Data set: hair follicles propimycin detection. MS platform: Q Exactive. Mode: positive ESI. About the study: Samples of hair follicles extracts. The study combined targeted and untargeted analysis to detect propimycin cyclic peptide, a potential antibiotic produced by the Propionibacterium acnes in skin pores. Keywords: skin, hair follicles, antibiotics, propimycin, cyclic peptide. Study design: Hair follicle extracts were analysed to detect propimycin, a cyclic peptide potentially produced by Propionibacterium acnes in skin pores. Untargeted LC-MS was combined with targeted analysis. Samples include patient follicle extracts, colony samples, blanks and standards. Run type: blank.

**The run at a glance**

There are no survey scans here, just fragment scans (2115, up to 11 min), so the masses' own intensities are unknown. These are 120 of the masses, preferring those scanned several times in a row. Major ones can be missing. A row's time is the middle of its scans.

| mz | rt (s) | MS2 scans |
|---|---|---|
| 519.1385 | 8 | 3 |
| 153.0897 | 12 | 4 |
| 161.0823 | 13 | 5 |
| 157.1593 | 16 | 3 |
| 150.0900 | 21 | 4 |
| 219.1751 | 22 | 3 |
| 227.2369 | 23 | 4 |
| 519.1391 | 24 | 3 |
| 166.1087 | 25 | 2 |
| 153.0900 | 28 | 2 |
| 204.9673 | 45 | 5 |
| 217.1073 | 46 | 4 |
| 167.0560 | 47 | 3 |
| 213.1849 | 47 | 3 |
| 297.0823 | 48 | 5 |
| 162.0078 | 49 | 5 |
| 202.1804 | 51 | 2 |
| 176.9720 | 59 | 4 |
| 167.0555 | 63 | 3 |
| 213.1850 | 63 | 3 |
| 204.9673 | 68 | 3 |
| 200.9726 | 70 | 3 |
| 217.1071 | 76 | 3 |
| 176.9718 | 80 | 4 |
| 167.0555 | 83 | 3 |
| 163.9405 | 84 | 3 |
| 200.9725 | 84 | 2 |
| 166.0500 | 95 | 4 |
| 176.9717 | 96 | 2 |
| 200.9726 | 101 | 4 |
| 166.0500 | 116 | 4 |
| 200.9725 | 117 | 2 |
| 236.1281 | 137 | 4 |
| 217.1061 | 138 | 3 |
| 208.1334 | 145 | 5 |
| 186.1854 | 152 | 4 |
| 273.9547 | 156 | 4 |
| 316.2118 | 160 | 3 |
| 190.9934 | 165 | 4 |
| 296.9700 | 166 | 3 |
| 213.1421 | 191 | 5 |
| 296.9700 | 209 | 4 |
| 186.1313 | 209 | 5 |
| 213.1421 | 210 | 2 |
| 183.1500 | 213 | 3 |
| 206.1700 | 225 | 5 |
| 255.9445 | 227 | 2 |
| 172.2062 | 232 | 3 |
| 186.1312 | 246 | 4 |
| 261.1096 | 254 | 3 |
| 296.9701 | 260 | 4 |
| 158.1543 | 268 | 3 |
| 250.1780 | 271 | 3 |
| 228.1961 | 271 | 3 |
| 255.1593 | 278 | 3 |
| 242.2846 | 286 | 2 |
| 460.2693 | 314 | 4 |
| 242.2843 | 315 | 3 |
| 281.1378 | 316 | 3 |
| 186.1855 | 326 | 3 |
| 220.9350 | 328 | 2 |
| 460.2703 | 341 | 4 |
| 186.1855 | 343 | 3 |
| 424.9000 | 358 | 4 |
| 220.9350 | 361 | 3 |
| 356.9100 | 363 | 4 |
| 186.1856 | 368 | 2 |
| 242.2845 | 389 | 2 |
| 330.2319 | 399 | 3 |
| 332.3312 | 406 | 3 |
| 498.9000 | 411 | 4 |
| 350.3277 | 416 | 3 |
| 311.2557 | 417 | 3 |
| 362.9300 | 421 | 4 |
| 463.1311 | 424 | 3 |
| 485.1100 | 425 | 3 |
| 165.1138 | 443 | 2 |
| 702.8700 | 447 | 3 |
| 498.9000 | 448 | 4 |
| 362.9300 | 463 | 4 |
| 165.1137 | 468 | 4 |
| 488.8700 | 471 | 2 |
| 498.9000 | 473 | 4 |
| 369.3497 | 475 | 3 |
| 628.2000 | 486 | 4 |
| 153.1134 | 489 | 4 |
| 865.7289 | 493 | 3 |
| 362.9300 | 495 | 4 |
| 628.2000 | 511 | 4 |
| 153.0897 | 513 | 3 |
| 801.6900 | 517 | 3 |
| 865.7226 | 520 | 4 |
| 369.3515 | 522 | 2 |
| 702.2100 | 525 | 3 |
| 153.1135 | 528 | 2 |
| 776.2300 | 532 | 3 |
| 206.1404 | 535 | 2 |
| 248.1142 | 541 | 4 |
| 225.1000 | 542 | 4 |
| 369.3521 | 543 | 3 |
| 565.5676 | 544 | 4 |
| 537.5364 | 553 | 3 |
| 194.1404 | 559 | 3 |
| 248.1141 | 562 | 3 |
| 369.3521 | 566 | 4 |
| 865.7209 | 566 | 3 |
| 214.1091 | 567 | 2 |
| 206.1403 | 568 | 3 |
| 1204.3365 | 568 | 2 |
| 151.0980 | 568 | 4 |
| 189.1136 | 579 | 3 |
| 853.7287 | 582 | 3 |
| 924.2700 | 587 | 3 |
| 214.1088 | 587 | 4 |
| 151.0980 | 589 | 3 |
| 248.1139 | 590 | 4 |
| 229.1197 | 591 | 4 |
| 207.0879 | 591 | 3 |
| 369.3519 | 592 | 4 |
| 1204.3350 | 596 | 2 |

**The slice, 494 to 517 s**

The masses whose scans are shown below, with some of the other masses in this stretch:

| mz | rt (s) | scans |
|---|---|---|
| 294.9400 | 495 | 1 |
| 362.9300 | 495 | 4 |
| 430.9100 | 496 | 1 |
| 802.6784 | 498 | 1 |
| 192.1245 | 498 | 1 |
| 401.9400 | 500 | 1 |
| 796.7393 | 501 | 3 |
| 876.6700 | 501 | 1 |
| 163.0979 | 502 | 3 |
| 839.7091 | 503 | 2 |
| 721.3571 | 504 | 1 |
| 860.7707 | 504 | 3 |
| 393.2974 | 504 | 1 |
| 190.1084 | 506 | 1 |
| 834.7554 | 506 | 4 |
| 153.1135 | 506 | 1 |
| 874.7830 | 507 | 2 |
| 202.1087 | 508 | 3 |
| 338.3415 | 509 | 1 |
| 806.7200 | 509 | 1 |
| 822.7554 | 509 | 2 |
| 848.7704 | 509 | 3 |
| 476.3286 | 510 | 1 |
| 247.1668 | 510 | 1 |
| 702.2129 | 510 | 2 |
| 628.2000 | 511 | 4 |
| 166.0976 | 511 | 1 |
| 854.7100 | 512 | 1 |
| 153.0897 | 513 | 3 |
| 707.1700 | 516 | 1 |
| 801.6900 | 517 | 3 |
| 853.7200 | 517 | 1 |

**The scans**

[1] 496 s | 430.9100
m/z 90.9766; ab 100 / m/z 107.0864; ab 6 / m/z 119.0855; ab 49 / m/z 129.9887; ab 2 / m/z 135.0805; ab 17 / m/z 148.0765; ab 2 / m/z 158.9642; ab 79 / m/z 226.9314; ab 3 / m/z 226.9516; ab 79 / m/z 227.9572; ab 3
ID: Likely salt cluster ion.

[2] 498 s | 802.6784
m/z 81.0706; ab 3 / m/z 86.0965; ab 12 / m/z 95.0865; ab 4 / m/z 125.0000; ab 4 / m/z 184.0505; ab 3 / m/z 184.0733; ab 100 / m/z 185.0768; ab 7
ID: Probably PC O-38:1, C46H92NO7P, as [M+H]+.
Annotated peaks: 86.0965: C5H12N+ | 125.0000: C2H6O4P+ | 184.0733: C5H15NO4P+

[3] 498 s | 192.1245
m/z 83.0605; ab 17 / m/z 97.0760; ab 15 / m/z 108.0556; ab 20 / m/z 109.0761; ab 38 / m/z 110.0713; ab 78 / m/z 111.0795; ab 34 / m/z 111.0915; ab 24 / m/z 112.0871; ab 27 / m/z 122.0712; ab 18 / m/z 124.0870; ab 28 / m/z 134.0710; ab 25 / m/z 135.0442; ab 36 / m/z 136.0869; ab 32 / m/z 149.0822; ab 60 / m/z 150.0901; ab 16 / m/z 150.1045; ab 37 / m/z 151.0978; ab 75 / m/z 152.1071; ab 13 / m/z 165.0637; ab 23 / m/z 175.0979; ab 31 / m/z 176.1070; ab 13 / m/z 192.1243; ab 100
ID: Best ion formula, uncertain: C9H14N5+.
Annotated peaks: 83.0605: C4H7N2+ | 97.0760: C5H9N2+ | 108.0556: C5H6N3+ | 109.0761: C6H9N2+ | 110.0713: C5H8N3+ | 111.0915: C6H11N2+ | 112.0871: C5H10N3+ | 122.0712: C6H8N3+ | 124.0870: C6H10N3+ | 134.0710: C7H8N3+ | 136.0869: C7H10N3+ | 149.0822: C7H9N4+ | 151.0978: C7H11N4+ | 175.0979: C9H11N4+ | 192.1243: C9H14N5+ (precursor)

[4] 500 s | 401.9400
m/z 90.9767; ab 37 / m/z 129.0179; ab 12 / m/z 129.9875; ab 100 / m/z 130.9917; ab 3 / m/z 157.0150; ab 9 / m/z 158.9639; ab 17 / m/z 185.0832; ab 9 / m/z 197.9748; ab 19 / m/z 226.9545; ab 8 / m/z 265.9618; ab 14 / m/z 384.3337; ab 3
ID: Likely inorganic or metal-containing ion.

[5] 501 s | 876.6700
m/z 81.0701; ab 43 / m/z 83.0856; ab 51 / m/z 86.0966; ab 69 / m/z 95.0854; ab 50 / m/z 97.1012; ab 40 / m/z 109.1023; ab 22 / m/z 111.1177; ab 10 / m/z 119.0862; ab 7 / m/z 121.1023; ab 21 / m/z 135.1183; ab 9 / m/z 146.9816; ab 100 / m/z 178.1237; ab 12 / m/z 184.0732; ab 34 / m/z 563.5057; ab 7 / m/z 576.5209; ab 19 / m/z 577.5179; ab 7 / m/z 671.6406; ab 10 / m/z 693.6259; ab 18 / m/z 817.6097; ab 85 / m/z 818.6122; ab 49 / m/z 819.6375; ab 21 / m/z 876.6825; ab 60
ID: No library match. Formula: undetermined. Small ions: 135.1183 C10H15+, 121.1023 C9H13+, 119.0862 C9H11+, 111.1177 C8H15+, 109.1023 C8H13+, 97.1012 C7H13+, 95.0854 C7H11+, 86.0966 C5H12N+, 83.0856 C6H11+, 81.0701 C6H9+.

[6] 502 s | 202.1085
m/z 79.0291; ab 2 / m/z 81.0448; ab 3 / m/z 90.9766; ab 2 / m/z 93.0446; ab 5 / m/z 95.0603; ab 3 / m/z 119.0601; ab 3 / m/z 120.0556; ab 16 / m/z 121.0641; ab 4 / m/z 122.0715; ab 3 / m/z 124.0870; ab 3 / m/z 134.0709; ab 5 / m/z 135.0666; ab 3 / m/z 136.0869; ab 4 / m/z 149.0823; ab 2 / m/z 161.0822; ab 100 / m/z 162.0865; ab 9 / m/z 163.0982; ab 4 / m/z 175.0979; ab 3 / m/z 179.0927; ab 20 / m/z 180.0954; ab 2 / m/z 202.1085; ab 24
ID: Ion formula C10H12N5+; adduct and structure open.
Annotated peaks: 93.0446: C5H5N2+ | 120.0556: C6H6N3+ | 134.0709: C7H8N3+ | 161.0822: C8H9N4+ | 202.1085: C10H12N5+ (precursor)

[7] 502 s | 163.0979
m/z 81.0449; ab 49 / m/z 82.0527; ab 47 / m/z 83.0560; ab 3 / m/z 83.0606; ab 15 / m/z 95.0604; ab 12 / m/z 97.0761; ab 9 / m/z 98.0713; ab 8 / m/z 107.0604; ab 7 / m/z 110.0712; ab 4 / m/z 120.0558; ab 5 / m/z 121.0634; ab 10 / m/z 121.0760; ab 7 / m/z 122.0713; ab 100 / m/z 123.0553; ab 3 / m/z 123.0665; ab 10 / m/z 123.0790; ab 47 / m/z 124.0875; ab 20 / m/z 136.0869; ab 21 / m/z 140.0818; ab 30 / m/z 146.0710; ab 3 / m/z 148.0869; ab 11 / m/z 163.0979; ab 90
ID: Ion formula C8H11N4+; adduct and structure open.
Annotated peaks: 81.0449: C4H5N2+ | 83.0606: C4H7N2+ | 95.0604: C5H7N2+ | 97.0761: C5H9N2+ | 98.0713: C4H8N3+ | 107.0604: C6H7N2+ | 110.0712: C5H8N3+ | 120.0558: C6H6N3+ | 121.0760: C7H9N2+ | 122.0713: C6H8N3+ | 123.0665: C5H7N4+ | 124.0875: C6H10N3+ | 136.0869: C7H10N3+ | 163.0979: C8H11N4+ (precursor)

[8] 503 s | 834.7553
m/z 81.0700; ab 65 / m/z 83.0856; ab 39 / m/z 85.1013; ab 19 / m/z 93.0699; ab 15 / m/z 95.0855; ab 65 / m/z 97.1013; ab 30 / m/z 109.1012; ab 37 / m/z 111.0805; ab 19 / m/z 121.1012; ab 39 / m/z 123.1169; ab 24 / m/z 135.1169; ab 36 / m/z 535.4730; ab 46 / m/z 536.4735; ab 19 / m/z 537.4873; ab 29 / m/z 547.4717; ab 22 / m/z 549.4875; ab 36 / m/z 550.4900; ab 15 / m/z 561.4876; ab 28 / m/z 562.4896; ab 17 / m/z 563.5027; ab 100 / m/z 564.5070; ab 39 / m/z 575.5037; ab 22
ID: triacylglycerol; TG 49:2; C52H96O6; [M+NH4]+.
Annotated peaks: 81.0700: C6H9+ | 83.0856: C6H11+ | 85.1013: C6H13+ | 93.0699: C7H9+ | 95.0855: C7H11+ | 97.1013: C7H13+ | 109.1012: C8H13+ | 111.0805: C7H11O+ | 121.1012: C9H13+ | 123.1169: C9H15+ | 135.1169: C10H15+ | 535.4730: C34H63O4+ | 537.4873: C34H65O4+ | 547.4717: C35H63O4+ | 549.4875: C35H65O4+ | 561.4876: C36H65O4+ | 563.5027: C36H67O4+ | 575.5037: C37H67O4+

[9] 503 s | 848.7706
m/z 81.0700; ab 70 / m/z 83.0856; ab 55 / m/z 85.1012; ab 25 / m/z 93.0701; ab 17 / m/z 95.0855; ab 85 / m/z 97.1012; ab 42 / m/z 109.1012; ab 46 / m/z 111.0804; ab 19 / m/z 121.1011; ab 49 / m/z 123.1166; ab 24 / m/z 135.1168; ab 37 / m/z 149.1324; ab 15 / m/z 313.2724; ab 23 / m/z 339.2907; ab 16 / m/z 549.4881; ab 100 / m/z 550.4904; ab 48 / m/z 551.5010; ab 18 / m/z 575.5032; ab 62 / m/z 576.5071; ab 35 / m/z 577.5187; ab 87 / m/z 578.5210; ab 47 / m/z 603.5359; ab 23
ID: [M+NH4]+ of TG 50:2, C53H98O6 (rule-based lipid annotation).
Annotated peaks: 81.0700: C6H9+ | 83.0856: C6H11+ | 85.1012: C6H13+ | 93.0701: C7H9+ | 95.0855: C7H11+ | 97.1012: C7H13+ | 109.1012: C8H13+ | 111.0804: C7H11O+ | 121.1011: C9H13+ | 123.1166: C9H15+ | 135.1168: C10H15+ | 149.1324: C11H17+ | 313.2724: C19H37O3+ | 339.2907: C21H39O3+ | 549.4881: C35H65O4+ | 551.5010: C35H67O4+ | 575.5032: C37H67O4+ | 577.5187: C37H69O4+ | 603.5359: C39H71O4+

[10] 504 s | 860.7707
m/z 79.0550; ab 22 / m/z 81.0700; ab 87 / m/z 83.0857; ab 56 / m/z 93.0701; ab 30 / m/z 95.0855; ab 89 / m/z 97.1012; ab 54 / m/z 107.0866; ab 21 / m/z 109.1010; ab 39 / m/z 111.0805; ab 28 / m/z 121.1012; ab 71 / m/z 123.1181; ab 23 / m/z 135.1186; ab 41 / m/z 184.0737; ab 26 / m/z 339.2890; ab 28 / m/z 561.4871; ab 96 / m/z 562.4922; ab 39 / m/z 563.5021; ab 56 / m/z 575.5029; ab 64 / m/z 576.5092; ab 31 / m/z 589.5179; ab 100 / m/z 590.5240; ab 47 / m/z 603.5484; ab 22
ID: Ion formula C54H102NO6+; adduct and structure open. Likely class: Glycerolipids.
Annotated peaks: 79.0550: C6H7+ | 81.0700: C6H9+ | 83.0857: C6H11+ | 93.0701: C7H9+ | 95.0855: C7H11+ | 97.1012: C7H13+ | 107.0866: C8H11+ | 109.1010: C8H13+ | 111.0805: C7H11O+ | 121.1012: C9H13+ | 123.1181: C9H15+ | 339.2890: C21H39O3+ | 561.4871: C36H65O4+ | 563.5021: C36H67O4+ | 575.5029: C37H67O4+ | 589.5179: C38H69O4+

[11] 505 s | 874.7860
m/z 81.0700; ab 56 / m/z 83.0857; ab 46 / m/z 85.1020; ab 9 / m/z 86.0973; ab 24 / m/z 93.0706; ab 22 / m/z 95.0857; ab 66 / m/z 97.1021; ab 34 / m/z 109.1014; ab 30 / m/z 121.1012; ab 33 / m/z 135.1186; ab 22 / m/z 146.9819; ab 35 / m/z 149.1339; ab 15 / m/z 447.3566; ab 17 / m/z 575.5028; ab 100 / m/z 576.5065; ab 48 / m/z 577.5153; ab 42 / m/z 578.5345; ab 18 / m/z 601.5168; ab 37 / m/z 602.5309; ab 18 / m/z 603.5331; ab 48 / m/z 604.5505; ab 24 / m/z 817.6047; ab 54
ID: Ion formula C55H104NO6+; adduct and structure open. Likely class: Glycerolipids.
Annotated peaks: 81.0700: C6H9+ | 83.0857: C6H11+ | 85.1020: C6H13+ | 93.0706: C7H9+ | 95.0857: C7H11+ | 97.1021: C7H13+ | 109.1014: C8H13+ | 121.1012: C9H13+ | 149.1339: C11H17+ | 575.5028: C37H67O4+ | 577.5153: C37H69O4+ | 601.5168: C39H69O4+ | 602.5309: C35H72NO6+ | 603.5331: C39H71O4+ | 604.5505: C35H74NO6+

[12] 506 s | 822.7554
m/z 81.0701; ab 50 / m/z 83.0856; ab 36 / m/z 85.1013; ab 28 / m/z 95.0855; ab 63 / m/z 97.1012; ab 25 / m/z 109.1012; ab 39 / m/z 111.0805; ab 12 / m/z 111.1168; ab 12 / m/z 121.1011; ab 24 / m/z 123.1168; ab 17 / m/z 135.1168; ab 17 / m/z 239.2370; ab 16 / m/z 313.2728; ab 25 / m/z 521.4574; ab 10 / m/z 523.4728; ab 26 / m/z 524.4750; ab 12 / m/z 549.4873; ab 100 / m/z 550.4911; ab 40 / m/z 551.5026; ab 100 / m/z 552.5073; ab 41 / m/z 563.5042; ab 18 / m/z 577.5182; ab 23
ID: Lipid: TG 48:1 (C51H96O6, [M+NH4]+).
Annotated peaks: 81.0701: C6H9+ | 83.0856: C6H11+ | 85.1013: C6H13+ | 95.0855: C7H11+ | 97.1012: C7H13+ | 109.1012: C8H13+ | 111.0805: C7H11O+ | 111.1168: C8H15+ | 121.1011: C9H13+ | 123.1168: C9H15+ | 135.1168: C10H15+ | 239.2370: C16H31O+ | 313.2728: C19H37O3+ | 521.4574: C33H61O4+ | 523.4728: C33H63O4+ | 549.4873: C35H65O4+ | 551.5026: C35H67O4+ | 563.5042: C36H67O4+ | 577.5182: C37H69O4+

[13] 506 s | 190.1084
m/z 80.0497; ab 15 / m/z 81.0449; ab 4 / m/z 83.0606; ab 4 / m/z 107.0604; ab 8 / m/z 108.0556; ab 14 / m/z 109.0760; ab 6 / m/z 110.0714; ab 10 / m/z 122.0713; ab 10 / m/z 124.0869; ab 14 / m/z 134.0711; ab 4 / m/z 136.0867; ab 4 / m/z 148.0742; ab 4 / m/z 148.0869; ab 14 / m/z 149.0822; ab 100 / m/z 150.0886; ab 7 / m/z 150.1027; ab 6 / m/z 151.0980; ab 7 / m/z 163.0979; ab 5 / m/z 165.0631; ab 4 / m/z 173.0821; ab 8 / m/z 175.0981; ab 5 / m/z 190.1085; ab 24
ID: Ion formula C9H12N5+; adduct and structure open.
Annotated peaks: 80.0497: C5H6N+ | 107.0604: C6H7N2+ | 108.0556: C5H6N3+ | 109.0760: C6H9N2+ | 110.0714: C5H8N3+ | 122.0713: C6H8N3+ | 124.0869: C6H10N3+ | 134.0711: C7H8N3+ | 136.0867: C7H10N3+ | 148.0869: C8H10N3+ | 149.0822: C7H9N4+ | 150.1027: C8H12N3+ | 151.0980: C7H11N4+ | 163.0979: C8H11N4+ | 173.0821: C9H9N4+ | 190.1085: C9H12N5+ (precursor)

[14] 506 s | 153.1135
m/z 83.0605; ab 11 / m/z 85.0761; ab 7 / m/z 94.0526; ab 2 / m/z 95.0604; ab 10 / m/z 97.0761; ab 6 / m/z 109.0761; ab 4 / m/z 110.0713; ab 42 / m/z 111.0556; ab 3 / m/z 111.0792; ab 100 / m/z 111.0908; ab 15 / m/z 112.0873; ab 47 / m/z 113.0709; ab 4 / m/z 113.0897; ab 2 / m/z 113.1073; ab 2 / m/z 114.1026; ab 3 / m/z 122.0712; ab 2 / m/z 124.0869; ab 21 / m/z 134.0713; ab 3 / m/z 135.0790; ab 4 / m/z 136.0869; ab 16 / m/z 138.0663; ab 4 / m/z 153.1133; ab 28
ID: Best ion formula, uncertain: C7H13N4+.
Annotated peaks: 83.0605: C4H7N2+ | 85.0761: C4H9N2+ | 95.0604: C5H7N2+ | 97.0761: C5H9N2+ | 109.0761: C6H9N2+ | 110.0713: C5H8N3+ | 111.0908: C6H11N2+ | 112.0873: C5H10N3+ | 124.0869: C6H10N3+ | 136.0869: C7H10N3+ | 153.1133: C7H13N4+ (precursor)

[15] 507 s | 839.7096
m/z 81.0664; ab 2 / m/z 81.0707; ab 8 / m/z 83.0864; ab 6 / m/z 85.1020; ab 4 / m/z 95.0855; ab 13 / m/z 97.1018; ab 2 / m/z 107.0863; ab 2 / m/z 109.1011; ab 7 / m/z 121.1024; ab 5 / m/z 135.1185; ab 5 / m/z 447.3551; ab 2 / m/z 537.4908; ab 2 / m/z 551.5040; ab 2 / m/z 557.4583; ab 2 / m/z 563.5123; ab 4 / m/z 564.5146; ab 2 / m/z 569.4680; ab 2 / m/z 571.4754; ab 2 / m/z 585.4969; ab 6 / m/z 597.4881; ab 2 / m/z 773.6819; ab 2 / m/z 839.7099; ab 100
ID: Best ion formula, uncertain: C52H96NaO6+.
Annotated peaks: 81.0707: C6H9+ | 83.0864: C6H11+ | 85.1020: C6H13+ | 95.0855: C7H11+ | 97.1018: C7H13+ | 107.0863: C8H11+ | 109.1011: C8H13+ | 121.1024: C9H13+ | 537.4908: C34H65O4+ | 563.5123: C38H68NaO+ | 571.4754: C37H63O4+ | 597.4881: C37H66NaO4+ | 839.7099: C52H96NaO6+ (precursor)

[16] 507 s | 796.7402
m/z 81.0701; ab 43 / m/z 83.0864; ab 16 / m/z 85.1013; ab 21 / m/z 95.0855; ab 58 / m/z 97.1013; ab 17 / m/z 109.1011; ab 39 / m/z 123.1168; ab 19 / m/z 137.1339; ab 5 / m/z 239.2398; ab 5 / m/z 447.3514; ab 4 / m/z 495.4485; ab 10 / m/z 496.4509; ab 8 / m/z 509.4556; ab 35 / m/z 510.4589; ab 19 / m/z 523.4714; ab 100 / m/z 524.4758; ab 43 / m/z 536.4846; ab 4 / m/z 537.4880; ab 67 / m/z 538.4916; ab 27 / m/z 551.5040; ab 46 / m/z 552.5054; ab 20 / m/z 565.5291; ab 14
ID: Lipid: TG 46:0 (C49H94O6, [M+NH4]+).
Annotated peaks: 81.0701: C6H9+ | 83.0864: C6H11+ | 85.1013: C6H13+ | 95.0855: C7H11+ | 97.1013: C7H13+ | 109.1011: C8H13+ | 123.1168: C9H15+ | 137.1339: C10H17+ | 509.4556: C32H61O4+ | 523.4714: C33H63O4+ | 537.4880: C34H65O4+ | 551.5040: C35H67O4+

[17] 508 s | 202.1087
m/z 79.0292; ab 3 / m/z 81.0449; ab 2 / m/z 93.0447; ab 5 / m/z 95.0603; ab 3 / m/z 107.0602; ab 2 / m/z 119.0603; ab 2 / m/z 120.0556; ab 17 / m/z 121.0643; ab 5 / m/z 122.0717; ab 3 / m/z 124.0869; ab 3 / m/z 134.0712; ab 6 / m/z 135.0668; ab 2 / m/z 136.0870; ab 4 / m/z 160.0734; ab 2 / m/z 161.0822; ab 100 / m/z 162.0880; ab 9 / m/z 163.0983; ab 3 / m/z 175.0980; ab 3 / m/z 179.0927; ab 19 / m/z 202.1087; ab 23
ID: Ion formula C10H12N5+; adduct and structure open.
Annotated peaks: 93.0447: C5H5N2+ | 120.0556: C6H6N3+ | 134.0712: C7H8N3+ | 161.0822: C8H9N4+ | 202.1087: C10H12N5+ (precursor)

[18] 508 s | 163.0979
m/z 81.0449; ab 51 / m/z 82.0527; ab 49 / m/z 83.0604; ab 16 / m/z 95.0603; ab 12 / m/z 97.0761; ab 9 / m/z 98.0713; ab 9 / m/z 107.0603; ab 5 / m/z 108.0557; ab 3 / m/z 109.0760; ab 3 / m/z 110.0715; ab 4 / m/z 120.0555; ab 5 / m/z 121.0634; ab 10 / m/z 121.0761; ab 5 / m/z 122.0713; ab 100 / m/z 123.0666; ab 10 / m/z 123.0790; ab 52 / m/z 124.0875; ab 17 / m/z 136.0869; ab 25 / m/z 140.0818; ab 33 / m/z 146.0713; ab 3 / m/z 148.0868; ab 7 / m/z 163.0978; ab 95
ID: Ion formula C8H11N4+; adduct and structure open.
Annotated peaks: 81.0449: C4H5N2+ | 83.0604: C4H7N2+ | 95.0603: C5H7N2+ | 97.0761: C5H9N2+ | 98.0713: C4H8N3+ | 107.0603: C6H7N2+ | 110.0715: C5H8N3+ | 120.0555: C6H6N3+ | 121.0761: C7H9N2+ | 122.0713: C6H8N3+ | 123.0666: C5H7N4+ | 124.0875: C6H10N3+ | 136.0869: C7H10N3+ | 163.0978: C8H11N4+ (precursor)

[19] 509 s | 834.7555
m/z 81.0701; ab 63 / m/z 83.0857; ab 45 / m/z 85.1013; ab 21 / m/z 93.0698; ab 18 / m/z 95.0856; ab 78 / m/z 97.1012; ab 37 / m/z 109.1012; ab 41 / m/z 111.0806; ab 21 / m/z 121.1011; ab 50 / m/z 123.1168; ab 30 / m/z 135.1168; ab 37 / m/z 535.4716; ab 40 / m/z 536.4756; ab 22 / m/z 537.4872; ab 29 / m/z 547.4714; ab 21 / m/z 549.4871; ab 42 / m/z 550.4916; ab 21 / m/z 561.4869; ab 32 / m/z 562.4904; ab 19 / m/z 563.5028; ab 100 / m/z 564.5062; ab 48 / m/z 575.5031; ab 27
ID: Level 3: TG 49:2 | C52H96O6 | [M+NH4]+.
Annotated peaks: 81.0701: C6H9+ | 83.0857: C6H11+ | 85.1013: C6H13+ | 93.0698: C7H9+ | 95.0856: C7H11+ | 97.1012: C7H13+ | 109.1012: C8H13+ | 111.0806: C7H11O+ | 121.1011: C9H13+ | 123.1168: C9H15+ | 135.1168: C10H15+ | 535.4716: C34H63O4+ | 537.4872: C34H65O4+ | 547.4714: C35H63O4+ | 549.4871: C35H65O4+ | 561.4869: C36H65O4+ | 563.5028: C36H67O4+ | 575.5031: C37H67O4+

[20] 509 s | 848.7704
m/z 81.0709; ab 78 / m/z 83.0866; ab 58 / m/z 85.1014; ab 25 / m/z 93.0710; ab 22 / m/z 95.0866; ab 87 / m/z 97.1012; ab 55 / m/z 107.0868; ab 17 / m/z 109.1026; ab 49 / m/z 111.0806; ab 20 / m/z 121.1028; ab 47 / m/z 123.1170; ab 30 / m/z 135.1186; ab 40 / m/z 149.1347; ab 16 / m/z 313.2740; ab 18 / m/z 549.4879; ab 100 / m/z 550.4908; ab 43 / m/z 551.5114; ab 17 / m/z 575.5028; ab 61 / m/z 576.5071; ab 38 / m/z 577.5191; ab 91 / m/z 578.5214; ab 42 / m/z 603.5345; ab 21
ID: [M+NH4]+ of TG 50:2, C53H98O6 (rule-based lipid annotation).
Annotated peaks: 81.0709: C6H9+ | 83.0866: C6H11+ | 85.1014: C6H13+ | 93.0710: C7H9+ | 95.0866: C7H11+ | 97.1012: C7H13+ | 107.0868: C8H11+ | 109.1026: C8H13+ | 111.0806: C7H11O+ | 123.1170: C9H15+ | 313.2740: C19H37O3+ | 549.4879: C35H65O4+ | 575.5028: C37H67O4+ | 577.5191: C37H69O4+ | 603.5345: C39H71O4+

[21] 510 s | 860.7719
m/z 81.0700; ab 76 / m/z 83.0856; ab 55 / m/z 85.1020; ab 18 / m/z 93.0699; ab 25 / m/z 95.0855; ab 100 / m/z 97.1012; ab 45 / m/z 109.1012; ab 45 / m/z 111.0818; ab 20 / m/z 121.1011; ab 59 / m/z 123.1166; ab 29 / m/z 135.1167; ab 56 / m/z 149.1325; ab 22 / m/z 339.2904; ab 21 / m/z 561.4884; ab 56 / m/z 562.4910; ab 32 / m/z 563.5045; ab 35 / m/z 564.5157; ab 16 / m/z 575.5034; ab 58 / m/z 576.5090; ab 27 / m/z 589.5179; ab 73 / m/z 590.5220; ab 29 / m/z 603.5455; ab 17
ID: Level 3: TG 51:3 | C54H98O6 | [M+NH4]+.
Annotated peaks: 81.0700: C6H9+ | 83.0856: C6H11+ | 85.1020: C6H13+ | 93.0699: C7H9+ | 95.0855: C7H11+ | 97.1012: C7H13+ | 109.1012: C8H13+ | 111.0818: C7H11O+ | 121.1011: C9H13+ | 123.1166: C9H15+ | 135.1167: C10H15+ | 149.1325: C11H17+ | 339.2904: C21H39O3+ | 561.4884: C36H65O4+ | 563.5045: C36H67O4+ | 575.5034: C37H67O4+ | 589.5179: C38H69O4+

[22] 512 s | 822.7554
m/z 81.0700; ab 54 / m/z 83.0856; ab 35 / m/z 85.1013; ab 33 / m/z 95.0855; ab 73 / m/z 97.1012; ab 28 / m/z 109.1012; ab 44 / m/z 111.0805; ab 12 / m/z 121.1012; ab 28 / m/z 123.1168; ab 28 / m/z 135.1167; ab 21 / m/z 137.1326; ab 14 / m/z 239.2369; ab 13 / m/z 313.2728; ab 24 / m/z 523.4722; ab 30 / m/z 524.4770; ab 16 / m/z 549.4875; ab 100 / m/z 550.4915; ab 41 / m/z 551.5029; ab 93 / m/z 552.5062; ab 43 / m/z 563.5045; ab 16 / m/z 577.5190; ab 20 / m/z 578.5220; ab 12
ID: Lipid: TG 48:1 (C51H96O6, [M+NH4]+).
Annotated peaks: 81.0700: C6H9+ | 83.0856: C6H11+ | 85.1013: C6H13+ | 95.0855: C7H11+ | 97.1012: C7H13+ | 109.1012: C8H13+ | 111.0805: C7H11O+ | 121.1012: C9H13+ | 123.1168: C9H15+ | 135.1167: C10H15+ | 137.1326: C10H17+ | 239.2369: C16H31O+ | 313.2728: C19H37O3+ | 523.4722: C33H63O4+ | 549.4875: C35H65O4+ | 551.5029: C35H67O4+ | 563.5045: C36H67O4+ | 577.5190: C37H69O4+

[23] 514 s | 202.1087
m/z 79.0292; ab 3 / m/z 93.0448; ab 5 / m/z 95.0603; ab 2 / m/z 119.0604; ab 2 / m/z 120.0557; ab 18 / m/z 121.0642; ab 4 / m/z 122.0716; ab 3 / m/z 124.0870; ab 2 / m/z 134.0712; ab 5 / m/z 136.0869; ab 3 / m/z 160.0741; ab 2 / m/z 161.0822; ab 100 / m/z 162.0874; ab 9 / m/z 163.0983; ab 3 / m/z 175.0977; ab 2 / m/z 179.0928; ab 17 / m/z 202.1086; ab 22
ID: Ion formula C10H12N5+; adduct and structure open.
Annotated peaks: 93.0448: C5H5N2+ | 120.0557: C6H6N3+ | 134.0712: C7H8N3+ | 161.0822: C8H9N4+ | 202.1086: C10H12N5+ (precursor)

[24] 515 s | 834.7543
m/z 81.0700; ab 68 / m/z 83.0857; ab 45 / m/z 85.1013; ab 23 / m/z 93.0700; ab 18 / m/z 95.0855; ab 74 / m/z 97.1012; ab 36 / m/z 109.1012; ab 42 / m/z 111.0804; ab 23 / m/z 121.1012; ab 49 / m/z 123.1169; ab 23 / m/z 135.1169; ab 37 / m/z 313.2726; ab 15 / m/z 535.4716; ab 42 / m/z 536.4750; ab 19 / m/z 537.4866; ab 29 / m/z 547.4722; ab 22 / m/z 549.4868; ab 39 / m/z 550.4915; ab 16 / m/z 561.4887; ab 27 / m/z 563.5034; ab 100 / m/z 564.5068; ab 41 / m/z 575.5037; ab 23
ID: Lipid: TG 49:2 (C52H96O6, [M+NH4]+). Sum composition; the individual chains are not resolved.
Annotated peaks: 81.0700: C6H9+ | 83.0857: C6H11+ | 85.1013: C6H13+ | 93.0700: C7H9+ | 95.0855: C7H11+ | 97.1012: C7H13+ | 109.1012: C8H13+ | 111.0804: C7H11O+ | 121.1012: C9H13+ | 123.1169: C9H15+ | 135.1169: C10H15+ | 313.2726: C19H37O3+ | 535.4716: C34H63O4+ | 537.4866: C34H65O4+ | 547.4722: C35H63O4+ | 549.4868: C35H65O4+ | 561.4887: C36H65O4+ | 563.5034: C36H67O4+ | 575.5037: C37H67O4+

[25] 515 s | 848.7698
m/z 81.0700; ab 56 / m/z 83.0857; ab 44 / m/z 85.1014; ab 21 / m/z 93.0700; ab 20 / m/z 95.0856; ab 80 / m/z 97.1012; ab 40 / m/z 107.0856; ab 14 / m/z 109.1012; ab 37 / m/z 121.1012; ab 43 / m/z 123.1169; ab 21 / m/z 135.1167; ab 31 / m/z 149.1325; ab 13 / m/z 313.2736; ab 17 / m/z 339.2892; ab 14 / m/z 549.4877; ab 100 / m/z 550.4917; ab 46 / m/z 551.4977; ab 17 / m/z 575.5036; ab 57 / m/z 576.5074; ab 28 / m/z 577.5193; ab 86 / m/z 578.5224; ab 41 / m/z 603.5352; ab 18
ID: Level 3: TG 50:2 | C53H98O6 | [M+NH4]+. Sum composition; the individual chains are not resolved.
Annotated peaks: 81.0700: C6H9+ | 83.0857: C6H11+ | 85.1014: C6H13+ | 93.0700: C7H9+ | 95.0856: C7H11+ | 97.1012: C7H13+ | 107.0856: C8H11+ | 109.1012: C8H13+ | 121.1012: C9H13+ | 123.1169: C9H15+ | 135.1167: C10H15+ | 149.1325: C11H17+ | 313.2736: C19H37O3+ | 339.2892: C21H39O3+ | 549.4877: C35H65O4+ | 575.5036: C37H67O4+ | 577.5193: C37H69O4+ | 603.5352: C39H71O4+

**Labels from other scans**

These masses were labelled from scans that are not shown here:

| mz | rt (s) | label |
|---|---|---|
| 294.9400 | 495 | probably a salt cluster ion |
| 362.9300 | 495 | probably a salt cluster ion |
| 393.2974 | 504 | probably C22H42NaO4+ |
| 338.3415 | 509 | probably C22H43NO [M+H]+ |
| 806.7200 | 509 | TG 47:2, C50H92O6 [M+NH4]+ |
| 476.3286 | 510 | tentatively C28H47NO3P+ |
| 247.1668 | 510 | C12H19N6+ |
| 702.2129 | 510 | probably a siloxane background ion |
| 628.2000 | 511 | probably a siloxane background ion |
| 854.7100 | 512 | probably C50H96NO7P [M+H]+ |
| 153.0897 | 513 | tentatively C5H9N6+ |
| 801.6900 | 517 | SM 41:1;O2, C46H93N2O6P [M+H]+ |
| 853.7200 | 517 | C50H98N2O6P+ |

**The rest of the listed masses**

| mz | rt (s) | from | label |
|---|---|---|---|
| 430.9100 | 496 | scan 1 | probably a salt cluster ion |
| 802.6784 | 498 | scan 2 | likely PC O-38:1, C46H92NO7P [M+H]+ |
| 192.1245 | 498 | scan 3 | tentatively C9H14N5+ |
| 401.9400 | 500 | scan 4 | probably an inorganic or metal-containing ion |
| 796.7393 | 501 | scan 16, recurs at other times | TG 46:0, C49H94O6 [M+NH4]+ (perhaps background, or a peak's tail) |
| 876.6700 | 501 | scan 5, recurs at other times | unlabelled (perhaps background, or a peak's tail) |
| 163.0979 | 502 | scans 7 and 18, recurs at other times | C8H11N4+ (perhaps background, or a peak's tail) |
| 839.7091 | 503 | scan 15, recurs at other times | tentatively C52H96NaO6+ (perhaps background, or a peak's tail) |
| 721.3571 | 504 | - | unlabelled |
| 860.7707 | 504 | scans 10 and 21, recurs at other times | TG 51:3, C54H98O6 [M+NH4]+ (perhaps background, or a peak's tail) |
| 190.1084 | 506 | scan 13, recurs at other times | C9H12N5+ (perhaps background, or a peak's tail) |
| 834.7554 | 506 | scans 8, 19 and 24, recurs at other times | TG 49:2, C52H96O6 [M+NH4]+ (perhaps background, or a peak's tail) |
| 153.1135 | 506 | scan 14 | tentatively C7H13N4+ |
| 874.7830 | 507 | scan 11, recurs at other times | C55H104NO6+ (perhaps background, or a peak's tail) |
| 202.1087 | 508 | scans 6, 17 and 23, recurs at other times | C10H12N5+ (perhaps background, or a peak's tail) |
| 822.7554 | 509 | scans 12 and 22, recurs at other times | TG 48:1, C51H96O6 [M+NH4]+ (perhaps background, or a peak's tail) |
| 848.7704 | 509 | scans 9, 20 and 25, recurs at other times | TG 50:2, C53H98O6 [M+NH4]+ (perhaps background, or a peak's tail) |
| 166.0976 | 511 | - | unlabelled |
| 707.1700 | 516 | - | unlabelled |